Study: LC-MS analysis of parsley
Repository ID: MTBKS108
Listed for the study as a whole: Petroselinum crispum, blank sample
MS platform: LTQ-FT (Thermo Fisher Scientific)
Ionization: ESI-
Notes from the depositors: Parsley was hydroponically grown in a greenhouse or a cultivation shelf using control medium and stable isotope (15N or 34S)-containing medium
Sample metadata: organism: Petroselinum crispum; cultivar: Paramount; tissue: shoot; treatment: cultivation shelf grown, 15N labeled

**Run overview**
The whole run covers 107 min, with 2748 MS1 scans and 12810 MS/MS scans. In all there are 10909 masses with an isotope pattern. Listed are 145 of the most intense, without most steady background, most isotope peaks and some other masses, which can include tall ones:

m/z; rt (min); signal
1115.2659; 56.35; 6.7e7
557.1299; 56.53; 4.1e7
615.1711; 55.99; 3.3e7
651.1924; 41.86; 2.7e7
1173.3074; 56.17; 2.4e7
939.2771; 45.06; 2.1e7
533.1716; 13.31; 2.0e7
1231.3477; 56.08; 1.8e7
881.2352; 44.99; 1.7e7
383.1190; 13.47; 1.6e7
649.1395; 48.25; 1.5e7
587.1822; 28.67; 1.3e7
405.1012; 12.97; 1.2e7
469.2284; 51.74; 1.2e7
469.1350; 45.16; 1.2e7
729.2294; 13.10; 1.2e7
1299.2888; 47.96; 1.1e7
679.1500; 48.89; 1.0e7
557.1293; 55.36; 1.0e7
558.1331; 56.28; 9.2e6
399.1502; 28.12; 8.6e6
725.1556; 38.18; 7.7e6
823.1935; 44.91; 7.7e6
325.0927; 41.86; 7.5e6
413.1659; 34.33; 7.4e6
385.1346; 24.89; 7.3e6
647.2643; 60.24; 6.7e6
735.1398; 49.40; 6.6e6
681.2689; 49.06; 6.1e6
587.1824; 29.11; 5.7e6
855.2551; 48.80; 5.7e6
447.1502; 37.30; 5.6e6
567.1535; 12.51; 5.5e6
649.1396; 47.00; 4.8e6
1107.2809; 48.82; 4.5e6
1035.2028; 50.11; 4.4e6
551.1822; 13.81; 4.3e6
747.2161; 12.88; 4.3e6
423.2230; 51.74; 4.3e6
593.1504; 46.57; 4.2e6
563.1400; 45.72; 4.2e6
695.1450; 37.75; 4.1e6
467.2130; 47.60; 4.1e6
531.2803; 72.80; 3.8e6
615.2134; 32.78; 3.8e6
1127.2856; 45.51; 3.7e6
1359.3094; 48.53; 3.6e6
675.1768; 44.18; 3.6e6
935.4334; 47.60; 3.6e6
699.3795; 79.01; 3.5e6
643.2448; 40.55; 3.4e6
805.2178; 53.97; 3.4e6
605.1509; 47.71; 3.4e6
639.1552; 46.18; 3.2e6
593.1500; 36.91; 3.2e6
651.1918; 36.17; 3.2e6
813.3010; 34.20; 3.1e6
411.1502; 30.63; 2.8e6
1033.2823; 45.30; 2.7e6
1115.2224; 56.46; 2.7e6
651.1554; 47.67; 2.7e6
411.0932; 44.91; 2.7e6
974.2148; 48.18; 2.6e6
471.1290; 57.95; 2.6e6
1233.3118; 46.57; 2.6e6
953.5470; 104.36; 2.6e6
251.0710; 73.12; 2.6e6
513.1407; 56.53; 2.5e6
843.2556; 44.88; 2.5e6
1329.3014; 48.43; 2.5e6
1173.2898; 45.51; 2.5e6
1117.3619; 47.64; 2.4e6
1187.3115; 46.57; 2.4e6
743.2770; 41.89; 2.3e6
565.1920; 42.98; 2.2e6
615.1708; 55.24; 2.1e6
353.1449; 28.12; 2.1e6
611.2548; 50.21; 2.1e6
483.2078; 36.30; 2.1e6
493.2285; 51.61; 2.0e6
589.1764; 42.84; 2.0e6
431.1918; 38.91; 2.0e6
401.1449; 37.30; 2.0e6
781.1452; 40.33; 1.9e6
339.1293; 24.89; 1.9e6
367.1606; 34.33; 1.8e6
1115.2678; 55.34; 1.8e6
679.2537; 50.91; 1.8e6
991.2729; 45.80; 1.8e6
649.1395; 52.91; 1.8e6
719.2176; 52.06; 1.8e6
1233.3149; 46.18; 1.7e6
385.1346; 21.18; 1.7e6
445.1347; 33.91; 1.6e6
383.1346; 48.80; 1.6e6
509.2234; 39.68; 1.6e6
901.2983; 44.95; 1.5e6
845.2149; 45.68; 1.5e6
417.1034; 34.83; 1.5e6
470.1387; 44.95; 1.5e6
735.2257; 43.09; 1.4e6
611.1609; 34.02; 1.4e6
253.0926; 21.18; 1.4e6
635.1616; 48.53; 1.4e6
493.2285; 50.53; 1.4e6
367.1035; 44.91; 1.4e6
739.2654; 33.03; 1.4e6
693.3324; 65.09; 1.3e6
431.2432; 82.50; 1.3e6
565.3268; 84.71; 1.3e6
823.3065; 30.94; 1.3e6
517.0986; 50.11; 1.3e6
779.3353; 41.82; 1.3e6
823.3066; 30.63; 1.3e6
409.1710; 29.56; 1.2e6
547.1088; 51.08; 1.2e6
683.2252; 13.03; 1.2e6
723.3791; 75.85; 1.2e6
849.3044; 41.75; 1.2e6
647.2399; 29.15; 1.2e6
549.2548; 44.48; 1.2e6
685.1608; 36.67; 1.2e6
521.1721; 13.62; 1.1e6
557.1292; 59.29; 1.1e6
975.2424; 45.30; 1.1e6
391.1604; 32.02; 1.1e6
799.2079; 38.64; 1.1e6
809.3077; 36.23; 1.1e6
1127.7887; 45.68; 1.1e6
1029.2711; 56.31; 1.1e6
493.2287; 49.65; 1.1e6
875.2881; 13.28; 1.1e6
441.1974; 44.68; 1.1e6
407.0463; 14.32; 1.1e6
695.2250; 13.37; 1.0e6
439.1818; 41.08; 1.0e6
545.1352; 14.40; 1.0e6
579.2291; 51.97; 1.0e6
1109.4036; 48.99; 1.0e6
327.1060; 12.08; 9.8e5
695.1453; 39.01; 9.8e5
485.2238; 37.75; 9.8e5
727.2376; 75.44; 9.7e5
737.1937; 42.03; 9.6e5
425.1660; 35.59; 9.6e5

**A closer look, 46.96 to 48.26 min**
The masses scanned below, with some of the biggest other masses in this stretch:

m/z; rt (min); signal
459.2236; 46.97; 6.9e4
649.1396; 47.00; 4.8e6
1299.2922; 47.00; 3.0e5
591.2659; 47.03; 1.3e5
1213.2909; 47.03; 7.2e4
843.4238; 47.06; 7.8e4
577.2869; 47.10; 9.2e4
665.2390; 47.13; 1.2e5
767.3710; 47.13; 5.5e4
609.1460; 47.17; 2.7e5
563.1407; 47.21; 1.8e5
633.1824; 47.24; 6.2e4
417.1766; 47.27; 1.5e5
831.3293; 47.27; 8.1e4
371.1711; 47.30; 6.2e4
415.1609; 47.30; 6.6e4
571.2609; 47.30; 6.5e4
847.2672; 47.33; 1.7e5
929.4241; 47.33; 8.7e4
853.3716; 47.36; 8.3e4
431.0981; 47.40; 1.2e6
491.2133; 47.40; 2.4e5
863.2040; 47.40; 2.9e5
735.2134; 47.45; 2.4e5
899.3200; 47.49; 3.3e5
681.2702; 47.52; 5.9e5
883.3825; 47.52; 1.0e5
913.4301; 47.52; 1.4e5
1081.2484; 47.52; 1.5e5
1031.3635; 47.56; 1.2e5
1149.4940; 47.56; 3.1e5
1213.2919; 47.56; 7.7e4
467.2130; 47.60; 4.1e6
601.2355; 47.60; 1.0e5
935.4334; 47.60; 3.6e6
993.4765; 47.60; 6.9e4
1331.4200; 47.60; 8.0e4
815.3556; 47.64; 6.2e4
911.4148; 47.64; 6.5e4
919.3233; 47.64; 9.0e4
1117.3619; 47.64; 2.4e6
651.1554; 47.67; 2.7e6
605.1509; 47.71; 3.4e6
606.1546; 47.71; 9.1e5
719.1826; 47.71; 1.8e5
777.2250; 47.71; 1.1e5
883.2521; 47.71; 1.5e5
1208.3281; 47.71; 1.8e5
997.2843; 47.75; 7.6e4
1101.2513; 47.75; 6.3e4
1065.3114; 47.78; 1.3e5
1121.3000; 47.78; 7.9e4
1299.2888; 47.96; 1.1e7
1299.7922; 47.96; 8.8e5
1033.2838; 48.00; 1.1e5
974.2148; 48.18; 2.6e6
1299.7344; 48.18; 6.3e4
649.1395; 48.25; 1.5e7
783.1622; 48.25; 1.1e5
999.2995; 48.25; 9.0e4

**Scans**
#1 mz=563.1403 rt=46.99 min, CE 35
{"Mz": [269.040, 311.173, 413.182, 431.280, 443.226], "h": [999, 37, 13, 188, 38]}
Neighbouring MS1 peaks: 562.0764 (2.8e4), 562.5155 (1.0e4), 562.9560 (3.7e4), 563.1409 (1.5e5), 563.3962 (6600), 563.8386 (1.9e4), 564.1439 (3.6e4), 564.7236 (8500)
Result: The ion is C26H27O14-. A better scan would help confirm this.
Chance of each structure for C26H28O14 [M-H]-:
Apiin, O=c1cc(-c2ccc(O)cc2)oc2cc(OC3OC(CO)C(O)C(O)C3OC3OCC(O)(CO)C3O)cc(O)c12, p=12%
O=c1cc(-c2ccc(O)cc2)oc2cc(OC3OC(CO)C(OC4OCC(O)(CO)C4O)C(O)C3O)cc(O)c12, p=3%
none of these, p=85%

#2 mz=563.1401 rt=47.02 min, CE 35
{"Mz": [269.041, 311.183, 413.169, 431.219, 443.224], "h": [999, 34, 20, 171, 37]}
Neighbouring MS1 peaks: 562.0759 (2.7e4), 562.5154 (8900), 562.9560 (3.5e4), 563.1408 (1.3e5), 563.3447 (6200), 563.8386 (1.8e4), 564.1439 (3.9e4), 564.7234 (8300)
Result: The ion is C26H27O14-. A better scan would help confirm this.

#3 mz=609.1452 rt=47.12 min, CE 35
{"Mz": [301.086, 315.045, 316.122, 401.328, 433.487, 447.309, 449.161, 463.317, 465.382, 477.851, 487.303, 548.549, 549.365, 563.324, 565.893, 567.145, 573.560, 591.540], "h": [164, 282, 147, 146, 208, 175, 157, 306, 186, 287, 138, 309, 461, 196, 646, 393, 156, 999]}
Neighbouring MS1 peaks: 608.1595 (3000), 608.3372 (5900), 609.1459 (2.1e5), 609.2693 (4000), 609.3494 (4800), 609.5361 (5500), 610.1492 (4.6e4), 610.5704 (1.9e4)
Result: Best ion formula, uncertain: C27H29O16-. Much of the strong signal is not assigned to this ion.

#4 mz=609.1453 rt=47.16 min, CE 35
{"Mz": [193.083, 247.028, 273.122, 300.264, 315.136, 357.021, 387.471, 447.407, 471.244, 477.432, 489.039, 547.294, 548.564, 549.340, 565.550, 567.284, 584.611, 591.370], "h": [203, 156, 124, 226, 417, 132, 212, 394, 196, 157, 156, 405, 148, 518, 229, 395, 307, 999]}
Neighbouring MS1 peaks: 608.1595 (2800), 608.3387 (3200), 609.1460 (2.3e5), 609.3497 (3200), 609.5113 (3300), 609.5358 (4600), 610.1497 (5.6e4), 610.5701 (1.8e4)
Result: Best ion formula, uncertain: C27H29O16-. A better scan would help confirm this. Much of the strong signal is not assigned to this ion.

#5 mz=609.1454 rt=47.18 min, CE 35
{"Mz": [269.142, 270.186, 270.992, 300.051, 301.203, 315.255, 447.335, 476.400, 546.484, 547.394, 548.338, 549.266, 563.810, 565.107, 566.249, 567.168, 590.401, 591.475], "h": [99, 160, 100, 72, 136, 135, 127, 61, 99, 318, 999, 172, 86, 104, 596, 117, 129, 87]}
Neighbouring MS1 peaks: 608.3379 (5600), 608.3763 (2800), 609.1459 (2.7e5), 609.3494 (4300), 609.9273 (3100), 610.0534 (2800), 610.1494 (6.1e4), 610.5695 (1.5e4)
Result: Best ion formula, uncertain: C27H29O16-. A better scan would help confirm this. Much of the strong signal is not assigned to this ion.

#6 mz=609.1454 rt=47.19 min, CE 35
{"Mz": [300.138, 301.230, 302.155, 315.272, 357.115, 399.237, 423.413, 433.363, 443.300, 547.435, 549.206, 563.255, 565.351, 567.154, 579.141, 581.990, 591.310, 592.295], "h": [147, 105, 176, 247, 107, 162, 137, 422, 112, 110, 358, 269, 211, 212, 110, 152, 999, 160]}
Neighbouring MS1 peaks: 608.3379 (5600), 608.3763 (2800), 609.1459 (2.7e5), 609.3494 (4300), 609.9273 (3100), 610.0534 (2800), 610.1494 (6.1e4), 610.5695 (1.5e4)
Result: Best ion formula, uncertain: C27H29O16-. Much of the strong signal is not assigned to this ion.

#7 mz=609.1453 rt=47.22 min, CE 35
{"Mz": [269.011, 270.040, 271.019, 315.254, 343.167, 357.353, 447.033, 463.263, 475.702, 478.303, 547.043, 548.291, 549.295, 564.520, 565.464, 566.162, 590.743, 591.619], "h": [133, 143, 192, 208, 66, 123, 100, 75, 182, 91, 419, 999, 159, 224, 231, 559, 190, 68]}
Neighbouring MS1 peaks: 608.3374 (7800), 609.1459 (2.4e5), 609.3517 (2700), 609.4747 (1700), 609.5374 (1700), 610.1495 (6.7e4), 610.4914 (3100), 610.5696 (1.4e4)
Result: Best ion formula, uncertain: C27H29O16-. Much of the strong signal is not assigned to this ion.

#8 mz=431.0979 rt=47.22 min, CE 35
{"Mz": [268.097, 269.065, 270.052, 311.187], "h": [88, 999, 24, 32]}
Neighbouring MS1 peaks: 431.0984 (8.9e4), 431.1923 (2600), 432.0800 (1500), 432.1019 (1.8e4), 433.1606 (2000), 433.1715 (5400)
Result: Best ion formula, uncertain: C21H19O10-. A better scan would help confirm this.

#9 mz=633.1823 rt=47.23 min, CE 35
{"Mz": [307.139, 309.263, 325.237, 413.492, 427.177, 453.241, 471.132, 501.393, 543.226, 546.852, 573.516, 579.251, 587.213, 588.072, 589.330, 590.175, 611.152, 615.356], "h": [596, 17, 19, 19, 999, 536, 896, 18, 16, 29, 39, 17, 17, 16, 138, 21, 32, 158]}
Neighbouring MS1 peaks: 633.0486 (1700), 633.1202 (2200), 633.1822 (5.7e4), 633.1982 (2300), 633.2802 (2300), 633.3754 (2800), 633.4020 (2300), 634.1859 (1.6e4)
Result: Best ion formula, uncertain: C30H33O15-.
Annotated peaks:
m/z 471.132 C24H23O10-
m/z 427.177 C24H27O7-
m/z 307.139 C13H23O8-

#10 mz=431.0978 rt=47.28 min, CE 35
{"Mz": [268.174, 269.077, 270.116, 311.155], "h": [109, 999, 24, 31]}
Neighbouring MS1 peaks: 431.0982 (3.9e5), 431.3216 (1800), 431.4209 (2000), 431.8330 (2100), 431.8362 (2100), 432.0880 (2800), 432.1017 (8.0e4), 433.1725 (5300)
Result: Best ion formula, uncertain: C21H19O10-. A better scan would help confirm this. Much of the strong signal is not assigned to this ion.

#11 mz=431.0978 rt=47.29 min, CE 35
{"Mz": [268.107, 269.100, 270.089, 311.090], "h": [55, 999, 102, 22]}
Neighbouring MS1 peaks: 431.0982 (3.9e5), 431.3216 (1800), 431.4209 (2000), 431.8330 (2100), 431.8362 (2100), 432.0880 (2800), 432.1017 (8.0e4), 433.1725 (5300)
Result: Best ion formula, uncertain: C21H19O10-. A better scan would help confirm this.

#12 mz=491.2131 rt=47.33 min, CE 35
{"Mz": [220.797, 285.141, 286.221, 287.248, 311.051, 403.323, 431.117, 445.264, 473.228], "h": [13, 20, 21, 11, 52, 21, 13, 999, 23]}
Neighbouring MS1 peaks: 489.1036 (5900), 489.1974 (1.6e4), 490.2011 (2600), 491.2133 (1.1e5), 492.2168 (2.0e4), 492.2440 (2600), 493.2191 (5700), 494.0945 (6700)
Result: Best ion formula, uncertain: C22H35O12-. A better scan would help confirm this. Much of the strong signal is not assigned to this ion.

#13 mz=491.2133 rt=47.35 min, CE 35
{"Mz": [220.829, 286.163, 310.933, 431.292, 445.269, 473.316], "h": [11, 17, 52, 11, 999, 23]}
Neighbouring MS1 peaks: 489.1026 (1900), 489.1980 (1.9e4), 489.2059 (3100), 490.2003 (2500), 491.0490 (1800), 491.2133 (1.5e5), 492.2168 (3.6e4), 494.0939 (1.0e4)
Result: Best ion formula, uncertain: C22H35O12-. A better scan would help confirm this. Much of the strong signal is not assigned to this ion.

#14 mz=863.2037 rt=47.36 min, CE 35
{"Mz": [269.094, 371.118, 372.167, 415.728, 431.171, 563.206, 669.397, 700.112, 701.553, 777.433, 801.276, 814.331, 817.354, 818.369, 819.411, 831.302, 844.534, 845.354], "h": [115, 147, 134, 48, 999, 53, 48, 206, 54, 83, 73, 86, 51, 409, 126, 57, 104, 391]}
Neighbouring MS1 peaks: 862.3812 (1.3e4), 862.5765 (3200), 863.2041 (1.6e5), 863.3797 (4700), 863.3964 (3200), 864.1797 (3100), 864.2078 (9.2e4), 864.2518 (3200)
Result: The ion is C42H39O20-.

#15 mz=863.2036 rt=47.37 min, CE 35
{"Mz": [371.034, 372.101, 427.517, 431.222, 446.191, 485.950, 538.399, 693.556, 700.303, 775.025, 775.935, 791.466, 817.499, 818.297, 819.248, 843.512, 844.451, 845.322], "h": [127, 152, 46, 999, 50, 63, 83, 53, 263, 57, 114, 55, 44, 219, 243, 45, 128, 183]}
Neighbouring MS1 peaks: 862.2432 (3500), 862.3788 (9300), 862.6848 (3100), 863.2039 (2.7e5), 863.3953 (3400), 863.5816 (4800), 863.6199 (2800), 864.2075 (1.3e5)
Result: Best ion formula, uncertain: C42H39O20-.
Annotated peaks:
m/z 431.222 C28H31O4-
m/z 372.101 C23H16O5-•

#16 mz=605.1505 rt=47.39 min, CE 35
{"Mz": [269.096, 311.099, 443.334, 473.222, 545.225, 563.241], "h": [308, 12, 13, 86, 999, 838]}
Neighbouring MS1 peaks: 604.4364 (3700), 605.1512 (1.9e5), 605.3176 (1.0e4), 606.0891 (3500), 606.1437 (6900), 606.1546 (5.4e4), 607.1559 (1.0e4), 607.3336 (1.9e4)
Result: Best ion formula, uncertain: C28H29O15-. A better scan would help confirm this. Much of the strong signal is not assigned to this ion.

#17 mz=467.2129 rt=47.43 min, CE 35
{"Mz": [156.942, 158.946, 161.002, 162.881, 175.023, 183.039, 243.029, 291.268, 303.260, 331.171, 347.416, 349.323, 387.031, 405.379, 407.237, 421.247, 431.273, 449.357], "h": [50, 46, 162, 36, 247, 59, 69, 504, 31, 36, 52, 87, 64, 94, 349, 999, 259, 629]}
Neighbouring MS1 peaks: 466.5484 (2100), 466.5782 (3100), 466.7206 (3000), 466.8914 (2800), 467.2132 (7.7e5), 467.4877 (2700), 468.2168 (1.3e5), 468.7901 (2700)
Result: Best ion formula, uncertain: C20H35O12-. Much of the strong signal is not assigned to this ion.

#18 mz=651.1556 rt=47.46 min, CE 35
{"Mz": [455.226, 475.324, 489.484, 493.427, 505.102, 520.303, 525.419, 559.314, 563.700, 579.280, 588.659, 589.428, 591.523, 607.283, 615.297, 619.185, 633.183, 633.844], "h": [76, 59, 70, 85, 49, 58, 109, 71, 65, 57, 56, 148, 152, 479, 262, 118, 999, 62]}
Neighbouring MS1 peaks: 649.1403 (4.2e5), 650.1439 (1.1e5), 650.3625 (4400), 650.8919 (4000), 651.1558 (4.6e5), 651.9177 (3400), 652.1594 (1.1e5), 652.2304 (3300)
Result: Best ion formula, uncertain: C29H31O17-. Another ion of the same compound would help confirm this. Much of the strong signal is not assigned to this ion.

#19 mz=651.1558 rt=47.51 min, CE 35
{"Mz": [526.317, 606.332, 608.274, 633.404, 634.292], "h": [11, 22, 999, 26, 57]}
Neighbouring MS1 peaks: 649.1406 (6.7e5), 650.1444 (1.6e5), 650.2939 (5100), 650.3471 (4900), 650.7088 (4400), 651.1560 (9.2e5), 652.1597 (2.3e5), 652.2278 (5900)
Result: Best ion formula, uncertain: C29H31O17-. Another ion of the same compound would help confirm this. Much of the strong signal is not assigned to this ion.

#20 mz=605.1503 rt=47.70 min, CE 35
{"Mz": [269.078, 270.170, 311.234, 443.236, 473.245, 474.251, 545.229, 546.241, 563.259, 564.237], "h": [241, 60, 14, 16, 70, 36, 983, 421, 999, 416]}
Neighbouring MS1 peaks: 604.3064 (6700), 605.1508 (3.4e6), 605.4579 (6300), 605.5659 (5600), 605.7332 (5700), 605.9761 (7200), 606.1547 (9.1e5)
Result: Best ion formula, uncertain: C28H29O15-. A better scan would help confirm this. Much of the strong signal is not assigned to this ion.

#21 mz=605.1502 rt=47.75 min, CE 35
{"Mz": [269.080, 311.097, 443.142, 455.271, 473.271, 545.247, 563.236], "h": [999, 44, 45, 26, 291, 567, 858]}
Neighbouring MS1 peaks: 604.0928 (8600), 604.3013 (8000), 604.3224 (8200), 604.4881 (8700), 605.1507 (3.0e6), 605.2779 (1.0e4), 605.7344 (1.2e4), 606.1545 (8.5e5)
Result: Best ion formula, uncertain: C28H29O15-. A better scan would help confirm this. Much of the strong signal is not assigned to this ion.

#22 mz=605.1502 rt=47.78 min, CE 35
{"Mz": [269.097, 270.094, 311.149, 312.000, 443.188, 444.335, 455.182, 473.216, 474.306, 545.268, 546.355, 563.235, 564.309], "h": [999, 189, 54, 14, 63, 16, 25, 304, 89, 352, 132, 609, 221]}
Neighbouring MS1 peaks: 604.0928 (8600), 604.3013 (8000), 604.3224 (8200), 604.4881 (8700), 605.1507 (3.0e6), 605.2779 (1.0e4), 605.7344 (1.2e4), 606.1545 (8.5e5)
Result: Best ion formula, uncertain: C28H29O15-. A better scan would help confirm this. Much of the strong signal is not assigned to this ion.

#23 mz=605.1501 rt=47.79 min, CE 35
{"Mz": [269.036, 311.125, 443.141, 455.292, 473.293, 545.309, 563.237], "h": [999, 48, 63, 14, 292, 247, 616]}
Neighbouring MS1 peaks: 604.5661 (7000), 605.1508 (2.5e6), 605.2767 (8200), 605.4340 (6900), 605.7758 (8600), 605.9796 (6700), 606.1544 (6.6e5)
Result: Best ion formula, uncertain: C28H29O15-. A better scan would help confirm this. Much of the strong signal is not assigned to this ion.

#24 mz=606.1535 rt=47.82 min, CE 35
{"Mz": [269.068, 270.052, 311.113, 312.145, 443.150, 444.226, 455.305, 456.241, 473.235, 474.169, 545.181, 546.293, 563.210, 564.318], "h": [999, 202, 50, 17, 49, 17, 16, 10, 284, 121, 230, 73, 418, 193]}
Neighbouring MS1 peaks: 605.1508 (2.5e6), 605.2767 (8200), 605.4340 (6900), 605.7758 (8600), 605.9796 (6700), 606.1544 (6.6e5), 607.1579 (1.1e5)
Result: Best ion formula, uncertain: C28H29O15-. What was isolated is the M+1 isotope of that ion.

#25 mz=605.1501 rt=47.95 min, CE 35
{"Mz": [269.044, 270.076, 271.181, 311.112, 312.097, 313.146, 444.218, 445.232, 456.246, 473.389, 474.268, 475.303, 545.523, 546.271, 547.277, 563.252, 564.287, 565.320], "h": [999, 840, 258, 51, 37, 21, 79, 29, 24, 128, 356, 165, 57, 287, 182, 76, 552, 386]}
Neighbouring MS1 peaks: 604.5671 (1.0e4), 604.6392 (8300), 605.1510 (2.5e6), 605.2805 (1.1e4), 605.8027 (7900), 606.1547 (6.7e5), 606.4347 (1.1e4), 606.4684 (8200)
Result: Best ion formula, uncertain: C28H29O15-. A better scan would help confirm this. Much of the strong signal is not assigned to this ion.

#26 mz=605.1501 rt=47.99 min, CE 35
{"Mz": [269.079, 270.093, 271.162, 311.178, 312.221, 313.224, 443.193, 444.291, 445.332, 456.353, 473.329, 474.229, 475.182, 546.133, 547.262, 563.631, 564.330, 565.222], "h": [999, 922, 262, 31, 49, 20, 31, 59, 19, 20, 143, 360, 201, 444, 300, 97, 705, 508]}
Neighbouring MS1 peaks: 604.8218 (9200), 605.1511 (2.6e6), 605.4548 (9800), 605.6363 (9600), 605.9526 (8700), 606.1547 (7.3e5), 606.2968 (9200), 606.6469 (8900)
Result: Best ion formula, uncertain: C28H29O15-. A better scan would help confirm this. Much of the strong signal is not assigned to this ion.

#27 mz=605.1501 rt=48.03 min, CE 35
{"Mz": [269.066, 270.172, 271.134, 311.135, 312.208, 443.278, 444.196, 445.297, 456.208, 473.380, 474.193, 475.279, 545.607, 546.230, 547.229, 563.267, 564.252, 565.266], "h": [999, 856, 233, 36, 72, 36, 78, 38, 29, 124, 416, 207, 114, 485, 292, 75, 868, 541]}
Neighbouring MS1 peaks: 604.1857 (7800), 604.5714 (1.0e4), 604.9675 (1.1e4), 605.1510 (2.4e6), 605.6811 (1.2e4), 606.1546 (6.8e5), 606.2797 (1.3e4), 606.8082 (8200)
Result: Best ion formula, uncertain: C28H29O15-. Much of the strong signal is not assigned to this ion.

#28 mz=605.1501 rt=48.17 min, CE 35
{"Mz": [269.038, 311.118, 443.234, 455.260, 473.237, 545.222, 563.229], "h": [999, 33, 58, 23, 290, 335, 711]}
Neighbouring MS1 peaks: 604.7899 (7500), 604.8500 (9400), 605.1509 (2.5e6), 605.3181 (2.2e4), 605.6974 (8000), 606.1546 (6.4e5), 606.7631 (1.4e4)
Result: Best ion formula, uncertain: C28H29O15-. A better scan would help confirm this. Much of the strong signal is not assigned to this ion.

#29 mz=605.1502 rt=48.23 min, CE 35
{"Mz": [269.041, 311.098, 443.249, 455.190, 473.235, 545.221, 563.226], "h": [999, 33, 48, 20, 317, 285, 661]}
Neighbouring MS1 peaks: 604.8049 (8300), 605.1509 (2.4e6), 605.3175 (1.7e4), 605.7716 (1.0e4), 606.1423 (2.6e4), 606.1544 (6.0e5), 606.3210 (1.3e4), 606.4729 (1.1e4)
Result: Best ion formula, uncertain: C28H29O15-. A better scan would help confirm this. Much of the strong signal is not assigned to this ion.

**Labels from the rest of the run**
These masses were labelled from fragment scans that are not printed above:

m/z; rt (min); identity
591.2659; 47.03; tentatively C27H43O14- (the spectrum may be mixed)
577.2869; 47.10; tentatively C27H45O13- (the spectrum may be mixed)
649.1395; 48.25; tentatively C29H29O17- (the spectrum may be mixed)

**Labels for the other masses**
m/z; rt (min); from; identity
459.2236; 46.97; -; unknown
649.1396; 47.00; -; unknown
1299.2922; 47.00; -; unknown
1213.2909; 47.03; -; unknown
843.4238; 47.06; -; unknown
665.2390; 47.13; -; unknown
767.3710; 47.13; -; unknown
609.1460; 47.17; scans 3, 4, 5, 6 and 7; tentatively C27H29O16- (the spectrum may be mixed)
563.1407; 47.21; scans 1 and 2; probably C26H27O14-
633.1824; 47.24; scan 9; tentatively C30H33O15-
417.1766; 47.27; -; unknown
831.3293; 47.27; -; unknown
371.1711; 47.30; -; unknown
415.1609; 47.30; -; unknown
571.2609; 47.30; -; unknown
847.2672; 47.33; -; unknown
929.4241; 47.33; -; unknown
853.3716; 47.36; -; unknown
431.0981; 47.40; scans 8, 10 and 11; tentatively C21H19O10-
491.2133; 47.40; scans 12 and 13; tentatively C22H35O12- (the spectrum may be mixed)
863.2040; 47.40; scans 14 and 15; probably C42H39O20-
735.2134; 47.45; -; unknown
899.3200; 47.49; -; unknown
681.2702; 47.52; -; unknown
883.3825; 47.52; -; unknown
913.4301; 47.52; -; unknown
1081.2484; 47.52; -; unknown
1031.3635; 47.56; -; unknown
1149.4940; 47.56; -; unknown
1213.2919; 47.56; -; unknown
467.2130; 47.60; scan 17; tentatively C20H35O12- (the spectrum may be mixed)
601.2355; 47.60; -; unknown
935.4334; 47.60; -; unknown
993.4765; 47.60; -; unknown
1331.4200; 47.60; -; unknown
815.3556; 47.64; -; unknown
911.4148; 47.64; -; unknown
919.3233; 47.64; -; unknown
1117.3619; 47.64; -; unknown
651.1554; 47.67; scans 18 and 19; tentatively C29H31O17- (the spectrum may be mixed)
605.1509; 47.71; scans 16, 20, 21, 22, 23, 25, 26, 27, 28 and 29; tentatively C28H29O15- (the spectrum may be mixed)
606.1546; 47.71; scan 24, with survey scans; probably an isotope peak of 605.1509
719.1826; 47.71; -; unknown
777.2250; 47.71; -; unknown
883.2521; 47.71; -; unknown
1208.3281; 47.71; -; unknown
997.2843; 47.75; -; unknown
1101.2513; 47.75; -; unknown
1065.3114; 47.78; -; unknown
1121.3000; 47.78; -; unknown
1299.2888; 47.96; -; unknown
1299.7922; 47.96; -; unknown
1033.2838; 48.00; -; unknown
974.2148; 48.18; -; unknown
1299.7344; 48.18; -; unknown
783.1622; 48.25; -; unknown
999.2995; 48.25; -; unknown